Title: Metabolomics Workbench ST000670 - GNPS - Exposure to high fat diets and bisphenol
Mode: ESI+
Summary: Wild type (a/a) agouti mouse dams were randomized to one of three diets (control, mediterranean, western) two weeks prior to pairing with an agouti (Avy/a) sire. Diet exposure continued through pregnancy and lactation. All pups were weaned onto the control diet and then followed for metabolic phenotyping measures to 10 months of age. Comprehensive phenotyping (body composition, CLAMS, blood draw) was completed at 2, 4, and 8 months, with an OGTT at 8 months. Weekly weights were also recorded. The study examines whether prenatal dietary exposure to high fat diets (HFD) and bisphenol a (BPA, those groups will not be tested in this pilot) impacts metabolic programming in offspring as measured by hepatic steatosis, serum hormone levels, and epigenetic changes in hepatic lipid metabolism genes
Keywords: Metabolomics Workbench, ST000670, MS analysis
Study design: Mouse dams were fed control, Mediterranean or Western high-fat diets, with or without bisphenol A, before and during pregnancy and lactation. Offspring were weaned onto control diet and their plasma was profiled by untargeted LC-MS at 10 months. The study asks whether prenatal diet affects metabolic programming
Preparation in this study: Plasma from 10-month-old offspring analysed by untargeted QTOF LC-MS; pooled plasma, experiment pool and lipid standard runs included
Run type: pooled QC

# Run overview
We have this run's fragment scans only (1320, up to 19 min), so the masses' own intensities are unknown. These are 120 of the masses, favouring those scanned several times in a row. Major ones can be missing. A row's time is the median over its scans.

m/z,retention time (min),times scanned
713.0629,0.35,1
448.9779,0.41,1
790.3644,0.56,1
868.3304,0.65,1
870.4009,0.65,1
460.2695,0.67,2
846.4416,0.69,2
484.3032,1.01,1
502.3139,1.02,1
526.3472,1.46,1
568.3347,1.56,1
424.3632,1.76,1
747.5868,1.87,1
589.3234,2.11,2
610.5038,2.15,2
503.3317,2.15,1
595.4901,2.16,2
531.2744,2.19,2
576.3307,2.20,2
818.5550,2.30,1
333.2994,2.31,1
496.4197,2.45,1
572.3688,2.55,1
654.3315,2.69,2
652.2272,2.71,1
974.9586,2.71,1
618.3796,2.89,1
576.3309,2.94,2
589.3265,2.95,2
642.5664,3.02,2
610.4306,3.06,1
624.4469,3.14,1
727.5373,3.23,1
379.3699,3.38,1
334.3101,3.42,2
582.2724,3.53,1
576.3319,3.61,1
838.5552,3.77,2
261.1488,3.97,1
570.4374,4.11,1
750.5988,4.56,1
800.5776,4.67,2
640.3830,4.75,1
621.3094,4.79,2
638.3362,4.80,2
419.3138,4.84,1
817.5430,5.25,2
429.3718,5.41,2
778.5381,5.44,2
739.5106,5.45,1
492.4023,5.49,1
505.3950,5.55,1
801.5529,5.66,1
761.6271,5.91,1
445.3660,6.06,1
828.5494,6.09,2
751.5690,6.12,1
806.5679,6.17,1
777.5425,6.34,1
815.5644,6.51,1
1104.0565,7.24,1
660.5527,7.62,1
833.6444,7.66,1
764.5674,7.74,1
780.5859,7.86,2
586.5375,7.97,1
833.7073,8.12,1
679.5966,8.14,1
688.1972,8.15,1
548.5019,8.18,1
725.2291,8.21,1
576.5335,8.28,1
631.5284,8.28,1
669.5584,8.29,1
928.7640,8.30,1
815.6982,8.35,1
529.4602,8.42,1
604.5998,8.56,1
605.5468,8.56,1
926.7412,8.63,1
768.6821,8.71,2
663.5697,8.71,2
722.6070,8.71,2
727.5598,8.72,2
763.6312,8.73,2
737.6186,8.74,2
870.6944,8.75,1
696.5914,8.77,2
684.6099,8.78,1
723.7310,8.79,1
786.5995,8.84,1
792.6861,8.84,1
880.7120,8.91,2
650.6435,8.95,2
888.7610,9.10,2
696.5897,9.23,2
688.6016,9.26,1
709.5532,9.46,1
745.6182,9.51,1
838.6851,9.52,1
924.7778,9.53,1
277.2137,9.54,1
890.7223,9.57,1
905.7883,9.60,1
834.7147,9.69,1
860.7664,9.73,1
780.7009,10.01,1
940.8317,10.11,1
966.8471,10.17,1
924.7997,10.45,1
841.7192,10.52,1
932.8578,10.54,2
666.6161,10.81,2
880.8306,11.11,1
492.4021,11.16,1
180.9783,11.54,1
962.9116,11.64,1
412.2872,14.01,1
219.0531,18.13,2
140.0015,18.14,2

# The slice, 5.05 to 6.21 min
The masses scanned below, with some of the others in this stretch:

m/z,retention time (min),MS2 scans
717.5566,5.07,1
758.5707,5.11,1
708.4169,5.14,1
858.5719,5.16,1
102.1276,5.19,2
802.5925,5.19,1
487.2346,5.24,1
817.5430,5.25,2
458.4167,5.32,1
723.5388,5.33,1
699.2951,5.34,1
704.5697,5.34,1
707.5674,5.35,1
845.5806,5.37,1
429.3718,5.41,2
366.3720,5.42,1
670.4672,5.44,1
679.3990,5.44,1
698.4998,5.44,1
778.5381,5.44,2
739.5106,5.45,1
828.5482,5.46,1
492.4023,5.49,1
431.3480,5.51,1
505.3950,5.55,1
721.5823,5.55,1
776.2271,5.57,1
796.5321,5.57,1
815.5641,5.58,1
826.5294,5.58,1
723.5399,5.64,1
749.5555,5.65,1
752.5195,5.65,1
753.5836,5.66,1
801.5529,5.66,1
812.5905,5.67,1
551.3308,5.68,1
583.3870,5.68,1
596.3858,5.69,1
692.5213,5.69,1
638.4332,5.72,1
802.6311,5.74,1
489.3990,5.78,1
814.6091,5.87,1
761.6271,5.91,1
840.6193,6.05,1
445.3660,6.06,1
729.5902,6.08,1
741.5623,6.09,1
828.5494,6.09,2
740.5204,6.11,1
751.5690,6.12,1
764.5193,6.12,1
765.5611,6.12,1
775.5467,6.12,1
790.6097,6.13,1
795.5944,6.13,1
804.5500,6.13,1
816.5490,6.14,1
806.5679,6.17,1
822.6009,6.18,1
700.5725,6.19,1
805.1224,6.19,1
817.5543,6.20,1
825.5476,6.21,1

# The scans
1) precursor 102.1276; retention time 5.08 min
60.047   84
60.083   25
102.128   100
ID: Tentative composition C6H16N+.

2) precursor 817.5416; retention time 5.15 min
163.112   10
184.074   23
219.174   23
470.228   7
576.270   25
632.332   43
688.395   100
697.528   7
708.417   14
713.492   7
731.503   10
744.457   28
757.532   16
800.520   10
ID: Tentative composition C48H73N4O7+. A better scan would help confirm this. (p = 0.63).
Assigned peaks:
163.112 C11H15O+
219.174 C15H23O+
470.228 C25H32N3O6+
576.270 C32H38N3O7+
632.332 C36H46N3O7+
688.395 C40H54N3O7+
713.492 C45H65N2O5+
744.457 C44H62N3O7+
800.520 C48H70N3O7+

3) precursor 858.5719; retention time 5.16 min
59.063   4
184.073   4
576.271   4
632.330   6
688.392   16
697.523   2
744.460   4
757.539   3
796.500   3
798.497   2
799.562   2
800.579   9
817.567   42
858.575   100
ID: Tentative composition C50H76N5O7+. This ion alone may not settle the call.

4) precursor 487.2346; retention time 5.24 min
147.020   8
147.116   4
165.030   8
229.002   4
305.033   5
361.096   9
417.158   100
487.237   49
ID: C24H41O6P2+; most likely C24H40O6P2 as [M+H]+. No structure assigned. (p = 0.78).
Ranked candidates for C24H40O6P2 [M+H]+:
CC(C)(C)COP1OCC2(CO1)COP(Oc1ccc(C(C)(C)C)cc1C(C)(C)C)OC2 (in silico), p=0.20
something else, p=0.80
Assigned peaks:
147.020 C5H8O3P+
147.116 C11H15+
229.002 C5H11O6P2+
305.033 C11H15O6P2+
361.096 C15H23O6P2+
417.158 C19H31O6P2+
487.237 precursor

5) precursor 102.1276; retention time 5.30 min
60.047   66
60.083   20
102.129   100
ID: Tentative composition C6H16N+.

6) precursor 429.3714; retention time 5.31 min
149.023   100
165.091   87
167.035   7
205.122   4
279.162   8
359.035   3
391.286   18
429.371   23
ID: Tentative composition C29H49O2+. A better scan would help confirm this. Some main peaks are unassigned, so the spectrum may be mixed.

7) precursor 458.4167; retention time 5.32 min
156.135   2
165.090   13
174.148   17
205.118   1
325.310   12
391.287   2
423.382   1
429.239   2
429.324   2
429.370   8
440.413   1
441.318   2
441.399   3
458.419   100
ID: Tentative composition C27H56NO4+. A better scan would help confirm this. (p = 0.63).
Assigned peaks:
165.090 C10H13O2+
174.148 C9H20NO2+
325.310 C21H41O2+
423.382 C27H51O3+
440.413 C27H54NO3+
458.419 precursor

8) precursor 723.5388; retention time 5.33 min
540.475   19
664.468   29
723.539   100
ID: Tentatively the lipid SM 34:2;O2 (C39H77N2O6P, [M+Na]+). (p = 0.55).
Assigned peaks:
664.468 C36H68NNaO6P+
723.539 precursor

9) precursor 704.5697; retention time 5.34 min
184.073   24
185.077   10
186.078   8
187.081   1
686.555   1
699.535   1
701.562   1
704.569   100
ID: Tentative composition C38H79N3O6P+. This ion alone may not settle the call. (p = 0.51).
Assigned peaks:
184.073 C5H15NO4P+
186.078 C11H10N2O+•
704.569 precursor

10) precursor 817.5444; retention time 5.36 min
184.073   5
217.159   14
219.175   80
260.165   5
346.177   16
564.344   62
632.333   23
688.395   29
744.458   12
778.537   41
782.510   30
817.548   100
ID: C48H73N4O7+; most likely C48H69N3O7 as [M+NH4]+. No structure assigned. (p = 0.73). Likely class: Benzene and substituted derivatives.
Ranked candidates for C48H69N3O7 [M+NH4]+:
CC(C)(C)c1cc(Cn2c(=O)n(Cc3cc(C(C)(C)C)c(O)c(C(C)(C)C)c3)c(=O)n(C(O)c3cc(C(C)(C)C)c(O)c(C(C)(C)C)c3)c2=O)cc(C(C)(C)C)c1O (in silico), p=0.12
CC(C)(C)c1cc(Cn2c(=O)n(Cc3cc(C(C)(C)C)c(O)c(C(C)(C)C)c3)c(=O)n(Cc3cc(C(C)(C)C)c(O)c(C(C)(C)CO)c3)c2=O)cc(C(C)(C)C)c1O (in silico), p=0.04
something else, p=0.84
Assigned peaks:
217.159 C15H21O+
219.175 C15H23O+
260.165 C16H22NO2+
346.177 C18H24N3O4+
564.344 C33H46N3O5+
632.333 C36H46N3O7+
688.395 C40H54N3O7+
744.458 C44H62N3O7+
778.537 C46H72N3O7+
782.510 C48H68N3O6+
817.548 precursor

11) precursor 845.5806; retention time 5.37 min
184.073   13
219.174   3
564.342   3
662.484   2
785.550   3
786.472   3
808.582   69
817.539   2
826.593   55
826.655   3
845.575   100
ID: Tentative composition C48H82N2O8P+. This ion alone may not settle the call. Some main peaks are unassigned, so the spectrum may be mixed.

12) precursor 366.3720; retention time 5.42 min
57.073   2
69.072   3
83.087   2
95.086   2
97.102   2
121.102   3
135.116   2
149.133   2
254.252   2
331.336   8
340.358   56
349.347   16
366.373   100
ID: Tentatively the lipid FA 24:1 amide (C24H47NO, [M+H]+). (p = 0.60).
Assigned peaks:
97.102 C7H13+
135.116 C10H15+
149.133 C11H17+
331.336 C24H43+
340.358 C22H46NO+
349.347 C24H45O+
366.373 precursor

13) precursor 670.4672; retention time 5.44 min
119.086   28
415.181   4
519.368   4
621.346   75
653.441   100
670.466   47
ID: C40H64NO7+; most likely C40H60O7 as [M+NH4]+. No structure assigned. A better scan would help confirm this. (p = 0.74).
Assigned peaks:
119.086 C9H11+
519.368 C31H51O6+
653.441 C40H61O7+
670.466 precursor

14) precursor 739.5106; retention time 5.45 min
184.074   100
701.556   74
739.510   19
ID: Tentatively the lipid SM 34:2;O2 (C39H77N2O6P, [M+K]+). This ion alone may not settle the call. (p = 0.58)

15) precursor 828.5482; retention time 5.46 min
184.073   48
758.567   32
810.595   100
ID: Tentative composition C48H79NO8P+.

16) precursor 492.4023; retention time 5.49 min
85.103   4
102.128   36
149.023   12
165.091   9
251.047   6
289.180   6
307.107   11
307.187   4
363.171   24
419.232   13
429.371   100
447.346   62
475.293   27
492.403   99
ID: Precursor loses C2H7N to 447.346. Candidate ion formulas, none certain: C30H54NO4+, score 0.65. Under C30H54NO4+: assigned ions: 447.346 C28H47O4+, 429.371 C29H49O2+, 165.091 C10H13O2+, 149.023 C8H5O3+, 102.128 C6H16N+.

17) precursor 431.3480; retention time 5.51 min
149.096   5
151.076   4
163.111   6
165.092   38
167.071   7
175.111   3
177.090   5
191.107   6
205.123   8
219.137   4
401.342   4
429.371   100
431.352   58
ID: Tentative composition C28H47O3+. A better scan would help confirm this.

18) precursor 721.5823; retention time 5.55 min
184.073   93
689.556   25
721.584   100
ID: C39H82N2O7P+; most likely C39H81N2O7P as [M+H]+. No structure assigned. (p = 0.82).
Assigned peaks:
184.073 C5H15NO4P+
689.556 C38H78N2O6P+
721.584 precursor

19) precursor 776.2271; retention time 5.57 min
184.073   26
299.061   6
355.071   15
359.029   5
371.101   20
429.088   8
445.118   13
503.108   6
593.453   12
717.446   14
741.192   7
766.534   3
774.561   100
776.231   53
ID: Reads as siloxane background ion. A better scan would help confirm this. (p = 0.93)

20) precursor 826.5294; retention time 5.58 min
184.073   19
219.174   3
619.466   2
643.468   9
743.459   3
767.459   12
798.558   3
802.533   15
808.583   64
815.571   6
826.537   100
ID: Tentative composition C46H78NNaO8P+. A better scan would help confirm this.

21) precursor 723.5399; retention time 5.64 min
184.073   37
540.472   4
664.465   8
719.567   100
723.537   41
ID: Tentative composition C41H76N2O6P+. Some main peaks are unassigned, so the spectrum may be mixed.

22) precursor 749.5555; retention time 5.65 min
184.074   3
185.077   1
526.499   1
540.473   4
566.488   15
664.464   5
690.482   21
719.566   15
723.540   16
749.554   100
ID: C41H79N2NaO6P+; most likely C41H79N2O6P as [M+Na]+. No structure assigned. (p = 0.85). Likely class: Sphingolipids.
Assigned peaks:
540.473 C34H63NNaO2+
690.482 C38H70NNaO6P+
749.554 precursor

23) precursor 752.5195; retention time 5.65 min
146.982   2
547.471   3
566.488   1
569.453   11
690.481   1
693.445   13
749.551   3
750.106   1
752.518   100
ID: C40H76NNaO8P+; most likely C40H76NO8P as [M+Na]+. No structure assigned. (p = 0.97). Likely class: Glycerophospholipids.
Assigned peaks:
146.982 C2H5NaO4P+
690.481 C38H70NNaO6P+
693.445 C37H67NaO8P+
752.518 precursor

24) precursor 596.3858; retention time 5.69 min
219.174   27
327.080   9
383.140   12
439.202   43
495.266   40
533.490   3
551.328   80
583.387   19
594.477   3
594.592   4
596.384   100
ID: Precursor loses C2H7N to 551.328. Candidate ion formulas, none certain: C36H55NO4P+, score 0.11.

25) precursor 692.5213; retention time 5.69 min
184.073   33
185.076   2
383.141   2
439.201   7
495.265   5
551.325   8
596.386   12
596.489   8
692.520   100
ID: Level 3: PC 29:0 | C37H74NO8P | [M+H]+. Sum composition; the individual chains are not resolved.
Assigned peaks:
184.073 C5H15NO4P+
692.520 precursor

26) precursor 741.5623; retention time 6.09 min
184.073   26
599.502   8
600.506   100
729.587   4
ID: Tentative composition C42H79NO7P+. The selected precursor is its M+1 isotope peak. (p = 0.87)

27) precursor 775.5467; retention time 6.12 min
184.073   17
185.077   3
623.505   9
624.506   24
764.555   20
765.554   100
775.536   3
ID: Tentative composition C42H80O10P+. This ion alone may not settle the call. Some main peaks are unassigned, so the spectrum may be mixed.

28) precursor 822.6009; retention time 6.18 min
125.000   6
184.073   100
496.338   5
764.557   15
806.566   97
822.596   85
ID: Composition C47H85NO8P+; not identified further. (p = 0.90).
Assigned peaks:
125.000 C2H6O4P+
184.073 C5H15NO4P+
496.338 C24H51NO7P+
764.557 C44H79NO7P+
806.566 C46H81NO8P+
822.596 precursor

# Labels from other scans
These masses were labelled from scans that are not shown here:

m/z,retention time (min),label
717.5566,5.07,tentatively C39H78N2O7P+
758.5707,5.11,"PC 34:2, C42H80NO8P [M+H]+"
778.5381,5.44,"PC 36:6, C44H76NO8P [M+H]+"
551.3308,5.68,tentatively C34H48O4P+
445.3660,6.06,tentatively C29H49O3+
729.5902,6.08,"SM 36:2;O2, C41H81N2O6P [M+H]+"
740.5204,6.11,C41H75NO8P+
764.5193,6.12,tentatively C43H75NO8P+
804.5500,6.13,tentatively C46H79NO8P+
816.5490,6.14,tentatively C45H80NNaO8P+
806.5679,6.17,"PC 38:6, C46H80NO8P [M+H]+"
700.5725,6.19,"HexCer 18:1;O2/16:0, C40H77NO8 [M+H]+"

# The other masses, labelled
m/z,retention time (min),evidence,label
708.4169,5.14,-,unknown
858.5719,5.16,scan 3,tentatively C50H76N5O7+
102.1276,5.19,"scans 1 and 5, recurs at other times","tentatively C6H16N+ (perhaps background, or a peak's tail)"
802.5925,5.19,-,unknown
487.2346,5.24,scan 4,probably C24H40O6P2 [M+H]+
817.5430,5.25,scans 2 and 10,probably C48H69N3O7 [M+NH4]+
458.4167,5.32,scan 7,tentatively C27H56NO4+
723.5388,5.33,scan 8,"tentatively SM 34:2;O2, C39H77N2O6P [M+Na]+"
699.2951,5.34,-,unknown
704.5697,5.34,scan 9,tentatively C38H79N3O6P+
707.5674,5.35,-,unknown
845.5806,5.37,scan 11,tentatively C48H82N2O8P+ (the spectrum may be mixed)
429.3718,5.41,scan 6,tentatively C29H49O2+ (the spectrum may be mixed)
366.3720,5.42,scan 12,"tentatively FA 24:1 amide, C24H47NO [M+H]+, usually a lab contaminant"
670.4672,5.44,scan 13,probably C40H60O7 [M+NH4]+
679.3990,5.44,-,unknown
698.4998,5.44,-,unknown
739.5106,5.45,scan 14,"tentatively SM 34:2;O2, C39H77N2O6P [M+K]+"
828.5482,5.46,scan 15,tentatively C48H79NO8P+
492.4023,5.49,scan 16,unknown
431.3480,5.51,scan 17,tentatively C28H47O3+
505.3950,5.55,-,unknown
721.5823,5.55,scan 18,probably C39H81N2O7P [M+H]+
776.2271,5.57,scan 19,probably a siloxane background ion
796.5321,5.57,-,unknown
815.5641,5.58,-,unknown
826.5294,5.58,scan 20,tentatively C46H78NNaO8P+
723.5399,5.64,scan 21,tentatively C41H76N2O6P+ (the spectrum may be mixed)
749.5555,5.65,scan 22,probably C41H79N2O6P [M+Na]+
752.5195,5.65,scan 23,probably C40H76NO8P [M+Na]+
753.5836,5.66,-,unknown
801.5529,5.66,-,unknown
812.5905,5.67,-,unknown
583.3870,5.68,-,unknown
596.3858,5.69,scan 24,unknown
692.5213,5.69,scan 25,"PC 29:0, C37H74NO8P [M+H]+"
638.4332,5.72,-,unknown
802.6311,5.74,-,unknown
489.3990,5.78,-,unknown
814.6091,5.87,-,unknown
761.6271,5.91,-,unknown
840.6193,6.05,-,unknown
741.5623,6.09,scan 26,perhaps an isotope peak of C42H79NO7P+
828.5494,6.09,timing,probably [M+Na]+ of the molecule that gives 806.5679 (PC 38:6)
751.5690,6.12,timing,probably [M+Na]+ of the molecule that gives 729.5902 (SM 36:2;O2)
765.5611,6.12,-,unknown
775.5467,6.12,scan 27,tentatively C42H80O10P+ (the spectrum may be mixed)
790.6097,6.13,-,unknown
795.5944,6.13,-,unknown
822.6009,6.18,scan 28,C47H85NO8P+
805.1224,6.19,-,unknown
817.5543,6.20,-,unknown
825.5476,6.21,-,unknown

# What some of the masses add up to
- At 6.08 min, 2 masses probably come from one molecule, SM 36:2;O2 (C41H81N2O6P): 729.5902 [M+H]+ and 751.5690 [M+Na]+.
- At 6.17 min, 2 masses probably come from one molecule, PC 38:6 (C46H80NO8P): 806.5679 [M+H]+ and 828.5494 [M+Na]+.